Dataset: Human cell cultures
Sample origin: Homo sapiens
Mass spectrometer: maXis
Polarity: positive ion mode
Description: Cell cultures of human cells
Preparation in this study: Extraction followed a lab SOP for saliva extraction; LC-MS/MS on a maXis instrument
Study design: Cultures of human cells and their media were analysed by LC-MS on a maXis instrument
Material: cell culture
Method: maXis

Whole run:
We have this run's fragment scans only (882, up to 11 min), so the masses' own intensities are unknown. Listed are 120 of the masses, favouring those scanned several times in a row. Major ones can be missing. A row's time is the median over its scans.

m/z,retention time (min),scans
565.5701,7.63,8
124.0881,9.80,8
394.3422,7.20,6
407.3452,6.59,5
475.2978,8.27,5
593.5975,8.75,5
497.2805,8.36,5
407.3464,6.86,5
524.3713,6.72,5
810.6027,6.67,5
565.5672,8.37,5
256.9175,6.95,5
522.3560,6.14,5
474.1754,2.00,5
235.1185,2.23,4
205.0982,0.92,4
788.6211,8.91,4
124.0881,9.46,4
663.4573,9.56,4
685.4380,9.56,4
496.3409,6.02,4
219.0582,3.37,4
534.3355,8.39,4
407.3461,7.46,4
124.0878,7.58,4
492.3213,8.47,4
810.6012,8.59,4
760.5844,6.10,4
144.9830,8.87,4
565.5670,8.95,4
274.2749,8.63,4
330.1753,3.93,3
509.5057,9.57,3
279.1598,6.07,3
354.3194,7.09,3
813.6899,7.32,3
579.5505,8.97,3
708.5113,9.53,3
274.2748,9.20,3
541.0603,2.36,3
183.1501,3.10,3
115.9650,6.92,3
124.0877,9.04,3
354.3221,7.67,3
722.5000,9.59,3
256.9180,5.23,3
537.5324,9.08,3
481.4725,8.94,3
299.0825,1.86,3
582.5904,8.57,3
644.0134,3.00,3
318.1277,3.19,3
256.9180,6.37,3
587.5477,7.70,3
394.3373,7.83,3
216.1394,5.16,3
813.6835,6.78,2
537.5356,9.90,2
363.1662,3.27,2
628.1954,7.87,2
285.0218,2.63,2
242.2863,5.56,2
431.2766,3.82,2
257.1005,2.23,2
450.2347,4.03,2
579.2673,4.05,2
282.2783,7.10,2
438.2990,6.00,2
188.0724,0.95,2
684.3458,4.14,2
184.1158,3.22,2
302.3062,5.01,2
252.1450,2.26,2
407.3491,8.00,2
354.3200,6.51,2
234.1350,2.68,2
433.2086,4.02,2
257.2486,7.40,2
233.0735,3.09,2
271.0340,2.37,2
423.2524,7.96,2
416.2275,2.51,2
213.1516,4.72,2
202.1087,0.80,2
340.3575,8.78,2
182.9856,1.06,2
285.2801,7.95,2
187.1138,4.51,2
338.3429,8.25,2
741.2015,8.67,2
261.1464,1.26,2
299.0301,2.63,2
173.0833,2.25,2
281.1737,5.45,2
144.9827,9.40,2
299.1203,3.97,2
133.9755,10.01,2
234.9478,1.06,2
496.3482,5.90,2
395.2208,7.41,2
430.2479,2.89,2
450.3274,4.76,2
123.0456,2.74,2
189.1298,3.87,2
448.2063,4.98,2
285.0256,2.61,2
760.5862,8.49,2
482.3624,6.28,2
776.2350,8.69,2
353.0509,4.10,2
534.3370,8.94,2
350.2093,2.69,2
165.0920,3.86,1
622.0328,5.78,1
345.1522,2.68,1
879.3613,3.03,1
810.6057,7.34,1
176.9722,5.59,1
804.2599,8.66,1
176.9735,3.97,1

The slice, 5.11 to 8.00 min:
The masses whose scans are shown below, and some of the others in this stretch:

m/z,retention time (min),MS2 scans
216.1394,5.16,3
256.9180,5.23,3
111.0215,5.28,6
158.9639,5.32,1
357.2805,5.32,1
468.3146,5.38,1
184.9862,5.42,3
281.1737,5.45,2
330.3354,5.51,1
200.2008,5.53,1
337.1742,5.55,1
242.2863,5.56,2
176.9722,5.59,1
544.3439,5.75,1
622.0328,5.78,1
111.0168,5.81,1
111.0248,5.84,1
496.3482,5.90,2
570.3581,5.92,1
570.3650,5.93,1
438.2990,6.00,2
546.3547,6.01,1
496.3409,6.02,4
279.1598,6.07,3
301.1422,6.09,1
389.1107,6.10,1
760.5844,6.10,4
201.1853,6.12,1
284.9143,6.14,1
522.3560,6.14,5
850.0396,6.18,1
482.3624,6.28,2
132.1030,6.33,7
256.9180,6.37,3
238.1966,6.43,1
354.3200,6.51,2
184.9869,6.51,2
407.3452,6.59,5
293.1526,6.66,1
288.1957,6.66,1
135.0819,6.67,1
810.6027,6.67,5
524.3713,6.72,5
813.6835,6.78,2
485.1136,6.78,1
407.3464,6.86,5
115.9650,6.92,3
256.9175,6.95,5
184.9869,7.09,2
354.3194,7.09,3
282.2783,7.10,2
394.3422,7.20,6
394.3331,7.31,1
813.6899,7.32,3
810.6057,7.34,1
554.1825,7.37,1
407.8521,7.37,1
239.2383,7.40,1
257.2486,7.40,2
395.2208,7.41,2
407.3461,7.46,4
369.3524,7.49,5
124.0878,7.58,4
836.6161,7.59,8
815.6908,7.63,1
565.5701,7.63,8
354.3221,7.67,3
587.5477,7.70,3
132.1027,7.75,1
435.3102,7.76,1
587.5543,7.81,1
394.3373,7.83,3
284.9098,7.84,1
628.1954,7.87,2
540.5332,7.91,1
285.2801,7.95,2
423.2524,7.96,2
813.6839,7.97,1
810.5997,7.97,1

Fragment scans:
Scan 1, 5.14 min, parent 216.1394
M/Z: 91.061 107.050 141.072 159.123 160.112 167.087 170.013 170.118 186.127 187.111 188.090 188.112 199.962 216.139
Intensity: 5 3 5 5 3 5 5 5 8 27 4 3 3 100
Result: C14H18NO+; most likely C14H17NO as [M+H]+. No structure assigned. A better scan would help confirm this. Estimated probability 0.82.
Peaks:
107.050: C7H7O+ loss of C7H11N
141.072: C11H9+ loss of C3H9NO
160.112: C11H14N+ loss of C3H4O
167.087: C13H11+
186.127: C13H16N+ loss of CH2O
187.111: C13H15O+ loss of CH3N
216.139: C14H18NO+ precursor

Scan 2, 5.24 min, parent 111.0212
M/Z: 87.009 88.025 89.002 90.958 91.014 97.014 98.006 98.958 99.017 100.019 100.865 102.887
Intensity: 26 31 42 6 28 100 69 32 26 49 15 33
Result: Ion formula probably C2H8O3P+. A better scan would help confirm this. Much of the strong signal is not assigned to this ion.

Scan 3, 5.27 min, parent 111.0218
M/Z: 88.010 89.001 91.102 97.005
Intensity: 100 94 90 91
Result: Ion formula probably C2H8O3P+. Much of the strong signal is not assigned to this ion.

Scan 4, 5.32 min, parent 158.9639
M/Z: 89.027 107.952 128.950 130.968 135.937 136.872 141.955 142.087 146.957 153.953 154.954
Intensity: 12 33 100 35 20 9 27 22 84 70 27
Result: Likely salt cluster ion. A better scan would help confirm this. Estimated probability 0.72.

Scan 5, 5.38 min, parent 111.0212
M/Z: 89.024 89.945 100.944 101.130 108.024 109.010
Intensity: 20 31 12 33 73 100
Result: C2H8O3P+; most likely C2H7O3P as [M+H]+. No structure assigned. Much of the strong signal is not assigned to this ion.

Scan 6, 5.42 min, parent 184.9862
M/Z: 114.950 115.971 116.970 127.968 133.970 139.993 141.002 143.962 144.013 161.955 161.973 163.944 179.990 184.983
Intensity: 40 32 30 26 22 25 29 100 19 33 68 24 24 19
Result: Likely inorganic or metal-containing ion. A better scan would help confirm this. Estimated probability 0.78.

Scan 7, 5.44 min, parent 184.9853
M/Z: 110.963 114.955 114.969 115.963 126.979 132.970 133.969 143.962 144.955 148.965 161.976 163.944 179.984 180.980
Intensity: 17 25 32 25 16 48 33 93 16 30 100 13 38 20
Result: Likely inorganic or metal-containing ion. A better scan would help confirm this. Estimated probability 0.71.

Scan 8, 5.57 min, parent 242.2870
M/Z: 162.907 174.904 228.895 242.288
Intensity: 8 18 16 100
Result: Ion formula probably C16H36N+.

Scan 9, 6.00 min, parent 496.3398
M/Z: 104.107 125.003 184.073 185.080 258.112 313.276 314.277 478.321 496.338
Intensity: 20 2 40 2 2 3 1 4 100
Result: Lipid LPC 16:0 (C24H50NO7P, [M+H]+), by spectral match.
Peaks:
104.107: C5H14NO+
184.073: C5H15NO4P+
313.276: C19H37O3+ loss of C5H14NO4P
496.338: C24H51NO7P+ precursor

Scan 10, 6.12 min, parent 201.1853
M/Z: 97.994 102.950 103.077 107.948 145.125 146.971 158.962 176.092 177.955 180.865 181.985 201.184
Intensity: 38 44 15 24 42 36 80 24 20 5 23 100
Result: Unassigned.

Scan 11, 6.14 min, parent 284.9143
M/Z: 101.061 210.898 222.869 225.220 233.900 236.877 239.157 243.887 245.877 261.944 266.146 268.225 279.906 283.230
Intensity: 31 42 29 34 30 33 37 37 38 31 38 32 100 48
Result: Not annotated.

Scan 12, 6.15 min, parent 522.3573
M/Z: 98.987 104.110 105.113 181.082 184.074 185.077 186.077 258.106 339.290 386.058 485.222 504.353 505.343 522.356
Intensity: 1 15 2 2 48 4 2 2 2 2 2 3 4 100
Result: Composition C26H53NO7P+; not identified further. Estimated probability 1.00. Class: Glycerophospholipids.
Peaks:
184.074: C5H15NO4P+
339.290: C21H39O3+ loss of C5H14NO4P
522.356: C26H53NO7P+ precursor

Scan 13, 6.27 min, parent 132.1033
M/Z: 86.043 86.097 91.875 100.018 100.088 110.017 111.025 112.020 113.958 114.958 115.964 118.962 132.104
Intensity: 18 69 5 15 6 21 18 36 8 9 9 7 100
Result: Mass differences fit CH2O2 to 86.097.

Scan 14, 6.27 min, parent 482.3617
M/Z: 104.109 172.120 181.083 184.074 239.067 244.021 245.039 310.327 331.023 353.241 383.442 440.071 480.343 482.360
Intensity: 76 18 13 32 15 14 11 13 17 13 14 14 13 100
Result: Composition C24H53NO6P+; not identified further. A better scan would help confirm this.

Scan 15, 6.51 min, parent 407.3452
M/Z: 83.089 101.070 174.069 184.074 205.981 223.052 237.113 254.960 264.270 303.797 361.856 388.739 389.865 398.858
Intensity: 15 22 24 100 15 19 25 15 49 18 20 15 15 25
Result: Unknown.

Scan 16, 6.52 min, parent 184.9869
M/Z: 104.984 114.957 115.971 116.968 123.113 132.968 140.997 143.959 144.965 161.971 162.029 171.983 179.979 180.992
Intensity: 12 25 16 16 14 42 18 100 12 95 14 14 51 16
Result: Likely inorganic or metal-containing ion. Estimated probability 0.80.

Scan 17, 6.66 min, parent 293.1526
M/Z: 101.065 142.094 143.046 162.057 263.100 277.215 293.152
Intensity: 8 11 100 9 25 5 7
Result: C18H22NaO2+; most likely C18H22O2 as [M+Na]+. No structure assigned. Estimated probability 0.89. Class: Benzene and substituted derivatives. Another ion of the same compound would help confirm this.
Peaks:
143.046: C8H8NaO+ loss of C10H14O
293.152: C18H22NaO2+ precursor

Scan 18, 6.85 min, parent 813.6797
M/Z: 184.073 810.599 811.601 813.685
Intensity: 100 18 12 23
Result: C47H94N2O6P+; most likely C47H93N2O6P as [M+H]+. No structure assigned. Estimated probability 0.93. Class: Sphingolipids.
Peaks:
184.073: C5H15NO4P+
813.685: C47H94N2O6P+ precursor

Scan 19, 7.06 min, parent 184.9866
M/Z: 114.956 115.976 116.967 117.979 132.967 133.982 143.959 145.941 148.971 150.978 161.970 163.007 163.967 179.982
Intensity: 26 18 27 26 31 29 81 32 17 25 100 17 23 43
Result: Likely inorganic or metal-containing ion. Estimated probability 0.80.

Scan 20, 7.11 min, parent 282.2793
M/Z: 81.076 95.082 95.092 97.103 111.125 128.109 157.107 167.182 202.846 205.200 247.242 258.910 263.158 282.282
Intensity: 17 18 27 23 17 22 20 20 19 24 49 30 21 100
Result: Ion formula probably C18H36NO+. A better scan would help confirm this. Much of the strong signal is not assigned to this ion.

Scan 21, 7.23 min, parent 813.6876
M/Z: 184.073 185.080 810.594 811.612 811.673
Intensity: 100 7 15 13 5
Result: Lipid: SM 42:2;O2 (C47H93N2O6P, [M+H]+). Sum composition; the individual chains are not resolved.
Peaks:
184.073: C5H15NO4P+

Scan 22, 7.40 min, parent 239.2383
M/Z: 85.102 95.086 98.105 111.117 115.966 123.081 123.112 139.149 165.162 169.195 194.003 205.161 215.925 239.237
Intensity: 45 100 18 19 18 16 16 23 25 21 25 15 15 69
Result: Ion formula probably C16H31O+. Estimated probability 0.83.
Peaks:
85.102: C6H13+ loss of C10H18O
95.086: C7H11+ loss of C9H20O
111.117: C8H15+ loss of C8H16O
139.149: C10H19+ loss of C6H12O
169.195: C12H25+ loss of C4H6O
239.237: C16H31O+ precursor

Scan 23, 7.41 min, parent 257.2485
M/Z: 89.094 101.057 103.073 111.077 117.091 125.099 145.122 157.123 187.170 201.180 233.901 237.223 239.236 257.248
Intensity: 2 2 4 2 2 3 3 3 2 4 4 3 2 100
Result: Ion formula probably C16H33O2+.

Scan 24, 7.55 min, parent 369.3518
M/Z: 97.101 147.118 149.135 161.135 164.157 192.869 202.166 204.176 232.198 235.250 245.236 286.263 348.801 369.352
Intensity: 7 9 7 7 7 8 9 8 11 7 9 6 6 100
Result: Ion formula probably C27H45+. A better scan would help confirm this.

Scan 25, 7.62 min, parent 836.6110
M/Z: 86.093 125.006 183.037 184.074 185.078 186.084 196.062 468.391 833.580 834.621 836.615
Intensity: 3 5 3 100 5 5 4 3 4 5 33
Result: A weak lead: PC 40:6, C48H84NO8P, [M+H]+. The selected precursor is its M+2 isotope peak. Estimated probability 0.52.

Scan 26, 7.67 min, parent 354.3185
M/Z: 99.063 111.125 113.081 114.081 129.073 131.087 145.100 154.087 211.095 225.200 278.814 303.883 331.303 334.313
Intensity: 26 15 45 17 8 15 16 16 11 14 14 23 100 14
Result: Mass differences fit HF to 334.313.

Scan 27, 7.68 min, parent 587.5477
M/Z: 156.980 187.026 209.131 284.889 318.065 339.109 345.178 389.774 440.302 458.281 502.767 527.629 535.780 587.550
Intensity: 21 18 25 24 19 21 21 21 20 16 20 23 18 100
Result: Composition C36H72N2NaO2+; not identified further. Another ion of the same compound would help confirm this. Much of the strong signal is not assigned to this ion.

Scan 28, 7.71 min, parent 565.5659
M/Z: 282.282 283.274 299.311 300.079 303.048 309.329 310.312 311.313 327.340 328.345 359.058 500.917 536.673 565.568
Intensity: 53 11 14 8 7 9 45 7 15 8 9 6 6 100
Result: Tentatively N-[2-(hexadecanoylamino)ethyl]octadecanamide, CCCCCCCCCCCCCCCCCC(=O)NCCNC(=O)CCCCCCCCCCCCCCC or a related isomer (C36H72N2O2, [M+H]+). A better scan would help confirm this. Estimated probability 0.69.
Peaks:
282.282: C18H36NO+
283.274: C17H35N2O+
309.329: C20H41N2+
310.312: C20H40NO+
327.340: C20H43N2O+
565.568: C36H73N2O2+ precursor

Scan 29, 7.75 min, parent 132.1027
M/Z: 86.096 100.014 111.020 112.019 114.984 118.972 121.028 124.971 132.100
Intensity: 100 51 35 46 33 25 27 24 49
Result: C6H14NO2+; most likely C6H13NO2 as [M+H]+. No structure assigned. Much of the strong signal is not assigned to this ion.

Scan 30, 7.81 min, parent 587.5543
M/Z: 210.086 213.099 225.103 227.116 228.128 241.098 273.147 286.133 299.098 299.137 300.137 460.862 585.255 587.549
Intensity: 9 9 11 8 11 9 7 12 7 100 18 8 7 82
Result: Composition C36H72N2NaO2+; not identified further. Another ion of the same compound would help confirm this.

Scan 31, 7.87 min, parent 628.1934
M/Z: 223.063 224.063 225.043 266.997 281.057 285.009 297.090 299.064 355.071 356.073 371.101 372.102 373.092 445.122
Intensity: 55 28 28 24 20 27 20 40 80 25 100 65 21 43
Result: Unassigned.

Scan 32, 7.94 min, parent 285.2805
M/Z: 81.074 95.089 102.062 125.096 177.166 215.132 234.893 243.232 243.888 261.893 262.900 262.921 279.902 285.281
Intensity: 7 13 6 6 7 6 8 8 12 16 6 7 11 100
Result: Mass differences fit C3H6 to 243.232.

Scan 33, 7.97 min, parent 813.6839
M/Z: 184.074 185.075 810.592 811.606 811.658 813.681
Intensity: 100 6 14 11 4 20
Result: C47H94N2O6P+; most likely C47H93N2O6P as [M+H]+. No structure assigned. Estimated probability 0.94. Class: Sphingolipids.
Peaks:
184.074: C5H15NO4P+
813.681: C47H94N2O6P+ precursor

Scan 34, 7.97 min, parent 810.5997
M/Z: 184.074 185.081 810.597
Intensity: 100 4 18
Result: Probably PC 38:4, C46H84NO8P, as [M+H]+. A better scan would help confirm this. Estimated probability 0.82.
Peaks:
184.074: C5H15NO4P+
185.081: C9H13O4+
810.597: C46H85NO8P+ precursor

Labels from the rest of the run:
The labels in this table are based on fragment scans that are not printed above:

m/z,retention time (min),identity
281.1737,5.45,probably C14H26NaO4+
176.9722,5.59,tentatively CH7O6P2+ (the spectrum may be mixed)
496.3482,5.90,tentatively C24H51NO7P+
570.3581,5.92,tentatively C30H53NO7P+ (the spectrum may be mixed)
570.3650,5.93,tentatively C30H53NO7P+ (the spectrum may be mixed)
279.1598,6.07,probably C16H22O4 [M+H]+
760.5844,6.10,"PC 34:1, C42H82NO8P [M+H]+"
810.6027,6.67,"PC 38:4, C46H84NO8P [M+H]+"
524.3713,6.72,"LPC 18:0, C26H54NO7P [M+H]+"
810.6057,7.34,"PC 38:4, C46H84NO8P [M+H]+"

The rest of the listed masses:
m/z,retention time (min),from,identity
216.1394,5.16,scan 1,probably C14H17NO [M+H]+
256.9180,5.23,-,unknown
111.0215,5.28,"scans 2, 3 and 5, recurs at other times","probably C2H7O3P [M+H]+ (the spectrum may be mixed) (perhaps background, or a peak's tail)"
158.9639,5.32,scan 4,probably a salt cluster ion
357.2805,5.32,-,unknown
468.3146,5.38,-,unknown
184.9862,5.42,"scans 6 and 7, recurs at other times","probably an inorganic or metal-containing ion (perhaps background, or a peak's tail)"
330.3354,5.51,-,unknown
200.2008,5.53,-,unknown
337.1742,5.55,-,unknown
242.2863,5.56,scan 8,tentatively C16H36N+
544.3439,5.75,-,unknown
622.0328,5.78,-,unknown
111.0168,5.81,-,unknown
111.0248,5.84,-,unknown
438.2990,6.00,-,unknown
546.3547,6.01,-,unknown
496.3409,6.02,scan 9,"putatively LPC 16:0, C24H50NO7P [M+H]+"
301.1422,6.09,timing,probably [M+Na]+ of the molecule that gives 279.1598 (C16H22O4)
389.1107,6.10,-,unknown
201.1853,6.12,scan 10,unknown
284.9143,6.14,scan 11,unknown
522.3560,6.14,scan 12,C26H53NO7P+
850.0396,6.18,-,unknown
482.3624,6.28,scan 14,probably C24H53NO6P+
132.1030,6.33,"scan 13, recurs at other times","unknown (perhaps background, or a peak's tail)"
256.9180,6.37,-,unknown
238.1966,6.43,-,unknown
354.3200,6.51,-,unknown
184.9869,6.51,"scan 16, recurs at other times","probably an inorganic or metal-containing ion (perhaps background, or a peak's tail)"
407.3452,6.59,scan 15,unknown
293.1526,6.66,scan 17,probably C18H22O2 [M+Na]+
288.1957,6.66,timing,probably [M+NH4]+ of the molecule that gives 293.1526 (C18H22O2)
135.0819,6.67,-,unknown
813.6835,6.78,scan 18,probably C47H93N2O6P [M+H]+
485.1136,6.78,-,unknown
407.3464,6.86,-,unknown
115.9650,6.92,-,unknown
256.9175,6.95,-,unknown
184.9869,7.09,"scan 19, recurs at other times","probably an inorganic or metal-containing ion (perhaps background, or a peak's tail)"
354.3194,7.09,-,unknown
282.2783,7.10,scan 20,tentatively C18H36NO+ (the spectrum may be mixed)
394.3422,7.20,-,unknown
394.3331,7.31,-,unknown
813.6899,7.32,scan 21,"SM 42:2;O2, C47H93N2O6P [M+H]+"
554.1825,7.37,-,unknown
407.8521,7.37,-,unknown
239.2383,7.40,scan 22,tentatively C16H31O+
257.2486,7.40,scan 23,tentatively C16H33O2+
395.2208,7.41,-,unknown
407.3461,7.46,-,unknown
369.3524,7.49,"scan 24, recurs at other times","tentatively C27H45+ (perhaps background, or a peak's tail)"
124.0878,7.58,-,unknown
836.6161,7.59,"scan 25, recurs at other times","perhaps an isotope peak of C48H85NO8P+ (perhaps background, or a peak's tail)"
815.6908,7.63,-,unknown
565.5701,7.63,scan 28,"tentatively N-[2-(hexadecanoylamino)ethyl]octadecanamide or an isomer, C36H72N2O2 [M+H]+, usually a lab contaminant"
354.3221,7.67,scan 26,unknown
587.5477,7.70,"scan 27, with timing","probably [M+Na]+ of the molecule that gives 565.5701 (tentatively N-[2-(hexadecanoylamino)ethyl]octadecanamide or an isomer), usually a lab contaminant"
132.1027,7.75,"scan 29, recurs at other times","probably C6H13NO2 [M+H]+ (the spectrum may be mixed) (perhaps background, or a peak's tail)"
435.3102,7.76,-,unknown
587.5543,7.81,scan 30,probably C36H72N2NaO2+
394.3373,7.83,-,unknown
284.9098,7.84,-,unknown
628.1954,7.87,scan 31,unknown
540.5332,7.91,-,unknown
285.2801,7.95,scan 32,unknown
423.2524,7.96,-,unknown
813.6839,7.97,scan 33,probably C47H93N2O6P [M+H]+
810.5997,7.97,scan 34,"likely PC 38:4, C46H84NO8P [M+H]+"

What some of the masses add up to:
- At 6.07 min, 2 masses probably come from one molecule, C16H22O4: 279.1598 [M+H]+ and 301.1422 [M+Na]+.
- At 6.66 min, 2 masses probably come from one molecule, C18H22O2: 293.1526 [M+Na]+ and 288.1957 [M+NH4]+.
- At 7.63 min, 2 masses probably come from one molecule, tentatively N-[2-(hexadecanoylamino)ethyl]octadecanamide or an isomer (C36H72N2O2), usually a lab contaminant: 565.5701 [M+H]+ and 587.5477 [M+Na]+.